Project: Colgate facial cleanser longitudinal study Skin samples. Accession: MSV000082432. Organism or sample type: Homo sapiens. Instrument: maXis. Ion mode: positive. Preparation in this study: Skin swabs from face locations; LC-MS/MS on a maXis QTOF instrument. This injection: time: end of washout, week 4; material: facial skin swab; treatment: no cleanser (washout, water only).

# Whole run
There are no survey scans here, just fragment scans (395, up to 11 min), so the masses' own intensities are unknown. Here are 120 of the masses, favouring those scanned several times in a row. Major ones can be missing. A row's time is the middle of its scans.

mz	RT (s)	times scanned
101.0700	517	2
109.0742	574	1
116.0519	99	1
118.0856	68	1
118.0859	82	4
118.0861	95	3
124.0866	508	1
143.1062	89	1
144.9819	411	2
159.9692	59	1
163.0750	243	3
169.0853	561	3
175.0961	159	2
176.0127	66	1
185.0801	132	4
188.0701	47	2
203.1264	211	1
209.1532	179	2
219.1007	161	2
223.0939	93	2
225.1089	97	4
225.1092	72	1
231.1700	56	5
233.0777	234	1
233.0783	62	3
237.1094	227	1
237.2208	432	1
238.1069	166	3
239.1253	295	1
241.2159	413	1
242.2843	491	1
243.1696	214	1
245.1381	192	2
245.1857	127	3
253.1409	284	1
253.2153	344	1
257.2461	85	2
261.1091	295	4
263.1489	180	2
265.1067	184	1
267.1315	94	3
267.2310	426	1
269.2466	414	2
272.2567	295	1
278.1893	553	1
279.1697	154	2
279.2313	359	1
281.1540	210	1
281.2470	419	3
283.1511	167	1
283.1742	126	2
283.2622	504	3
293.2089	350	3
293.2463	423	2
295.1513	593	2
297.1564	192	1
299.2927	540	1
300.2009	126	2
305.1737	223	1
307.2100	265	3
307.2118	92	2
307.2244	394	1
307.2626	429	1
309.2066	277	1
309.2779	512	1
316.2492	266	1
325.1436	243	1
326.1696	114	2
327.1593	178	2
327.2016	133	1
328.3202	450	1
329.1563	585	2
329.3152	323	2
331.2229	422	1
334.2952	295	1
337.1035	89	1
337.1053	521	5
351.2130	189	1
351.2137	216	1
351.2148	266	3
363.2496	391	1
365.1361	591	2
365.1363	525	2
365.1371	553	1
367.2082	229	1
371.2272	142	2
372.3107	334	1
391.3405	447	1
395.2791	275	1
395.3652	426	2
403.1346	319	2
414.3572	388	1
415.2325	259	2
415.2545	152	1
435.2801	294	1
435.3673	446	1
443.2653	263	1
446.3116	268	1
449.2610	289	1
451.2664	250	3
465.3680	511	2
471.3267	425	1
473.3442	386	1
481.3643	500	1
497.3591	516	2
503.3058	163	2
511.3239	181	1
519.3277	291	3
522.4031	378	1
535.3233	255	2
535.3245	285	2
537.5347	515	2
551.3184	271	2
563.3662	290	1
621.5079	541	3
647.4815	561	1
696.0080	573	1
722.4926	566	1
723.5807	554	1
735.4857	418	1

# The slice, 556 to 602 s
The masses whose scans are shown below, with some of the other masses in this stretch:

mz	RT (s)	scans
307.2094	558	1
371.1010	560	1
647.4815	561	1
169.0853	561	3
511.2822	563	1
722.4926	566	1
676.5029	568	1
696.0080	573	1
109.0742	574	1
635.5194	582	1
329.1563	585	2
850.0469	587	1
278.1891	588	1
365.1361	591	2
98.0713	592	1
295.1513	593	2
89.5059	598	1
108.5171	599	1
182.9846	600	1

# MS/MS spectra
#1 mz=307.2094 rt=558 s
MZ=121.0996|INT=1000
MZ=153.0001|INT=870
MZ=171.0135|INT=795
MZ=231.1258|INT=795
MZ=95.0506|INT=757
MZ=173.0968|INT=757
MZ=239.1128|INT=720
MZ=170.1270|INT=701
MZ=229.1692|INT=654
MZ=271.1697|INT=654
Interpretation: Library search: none. No confident formula.

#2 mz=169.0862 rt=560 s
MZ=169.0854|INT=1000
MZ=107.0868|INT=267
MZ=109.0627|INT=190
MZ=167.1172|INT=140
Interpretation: Composition C9H13O3+; not identified further. This scan alone may not settle the call.

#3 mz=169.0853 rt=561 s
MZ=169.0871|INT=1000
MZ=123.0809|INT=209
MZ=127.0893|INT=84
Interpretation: Likely formula C9H12O3 ([M+H]+, ion C9H13O3+). This scan alone may not settle the call. (p = 0.85).
Peak assignments: 169.0871 C9H13O3+ (precursor); 123.0809 C8H11O+ (CH2O2 lost)
Ranked candidates for C9H12O3 [M+H]+: 8-oxaspiro[4.5]decane-7,9-dione, O=C1CC2(CCCC2)CC(=O)O1 0.12; 3-[(E)-but-1-enyl]-4-methyloxolane-2,5-dione, CCC=CC1C(=O)OC(=O)C1C 0.04; 6,8-dioxonon-4-enal, CC(=O)CC(=O)C=CCCC=O 0.03; other 0.81

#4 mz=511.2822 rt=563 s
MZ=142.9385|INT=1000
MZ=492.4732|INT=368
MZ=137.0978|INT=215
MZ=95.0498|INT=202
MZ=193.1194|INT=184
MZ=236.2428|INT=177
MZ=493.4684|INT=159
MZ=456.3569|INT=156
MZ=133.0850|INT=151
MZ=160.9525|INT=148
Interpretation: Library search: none. No confident formula. Fragments with one fitting formula: 95.0498 C6H7O+.

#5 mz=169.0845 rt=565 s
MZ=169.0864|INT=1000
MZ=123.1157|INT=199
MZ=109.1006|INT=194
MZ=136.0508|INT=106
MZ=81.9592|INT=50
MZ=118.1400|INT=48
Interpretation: Likely formula C9H12O3 ([M+H]+, ion C9H13O3+). This scan alone may not settle the call. (p = 0.76).
Ranked candidates for C9H12O3 [M+H]+: 4,4-dimethyl-3-(2-oxopropylidene)oxolan-2-one, CC(=O)C=C1C(=O)OCC1(C)C 0.11; 3a,6a-dimethyl-5,6-dihydro-4H-cyclopenta[c]furan-1,3-dione, CC12CCCC1(C)C(=O)OC2=O 0.04; 3-acetyl-4-hydroxy-2-methylcyclohex-3-en-1-one, CC(=O)C1=C(O)CCC(=O)C1C 0.04; 5-(3-hydroxyprop-1-en-2-yl)-2,2-dimethylfuran-3-one, C=C(CO)C1=CC(=O)C(C)(C)O1 0.04; other 0.77

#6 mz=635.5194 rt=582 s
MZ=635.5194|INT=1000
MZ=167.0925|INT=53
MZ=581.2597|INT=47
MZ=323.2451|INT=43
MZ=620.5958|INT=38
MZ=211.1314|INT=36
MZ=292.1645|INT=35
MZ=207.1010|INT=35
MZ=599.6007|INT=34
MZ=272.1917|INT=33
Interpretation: Ion formula probably C37H72NaO6+. Another ion of the same compound would help confirm this.

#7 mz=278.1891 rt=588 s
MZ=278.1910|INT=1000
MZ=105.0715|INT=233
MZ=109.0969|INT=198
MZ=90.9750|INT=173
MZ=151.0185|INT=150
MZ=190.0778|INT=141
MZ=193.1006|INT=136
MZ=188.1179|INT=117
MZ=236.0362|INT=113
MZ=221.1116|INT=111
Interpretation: Composition C20H24N+; not identified further. This scan alone may not settle the call.

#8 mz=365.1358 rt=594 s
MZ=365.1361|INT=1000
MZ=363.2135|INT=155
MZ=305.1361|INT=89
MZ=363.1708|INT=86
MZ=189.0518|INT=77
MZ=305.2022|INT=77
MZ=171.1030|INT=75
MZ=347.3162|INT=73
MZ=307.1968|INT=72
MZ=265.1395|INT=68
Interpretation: Ion formula probably C20H22NaO5+. Another ion of the same compound would help confirm this.

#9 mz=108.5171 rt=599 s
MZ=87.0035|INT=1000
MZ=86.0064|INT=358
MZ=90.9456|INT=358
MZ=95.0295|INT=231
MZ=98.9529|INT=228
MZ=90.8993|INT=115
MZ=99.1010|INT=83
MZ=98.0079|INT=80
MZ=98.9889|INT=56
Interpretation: Likely inorganic or metal-containing ion. This scan alone may not settle the call. (p = 0.73)

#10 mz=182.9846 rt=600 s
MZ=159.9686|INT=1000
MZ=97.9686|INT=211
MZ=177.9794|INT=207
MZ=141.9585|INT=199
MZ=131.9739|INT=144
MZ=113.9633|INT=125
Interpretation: Likely inorganic or metal-containing ion. (p = 0.80)

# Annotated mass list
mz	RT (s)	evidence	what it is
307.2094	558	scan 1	no label
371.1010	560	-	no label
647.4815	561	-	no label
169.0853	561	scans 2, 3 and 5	probably C9H12O3 [M+H]+
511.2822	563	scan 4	no label
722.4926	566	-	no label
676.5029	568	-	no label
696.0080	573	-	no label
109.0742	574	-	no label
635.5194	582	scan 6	tentatively C37H72NaO6+
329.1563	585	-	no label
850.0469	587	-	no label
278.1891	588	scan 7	probably C20H24N+
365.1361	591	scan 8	tentatively C20H22NaO5+
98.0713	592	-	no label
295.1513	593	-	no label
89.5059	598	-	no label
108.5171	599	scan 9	probably an inorganic or metal-containing ion
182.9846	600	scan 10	probably an inorganic or metal-containing ion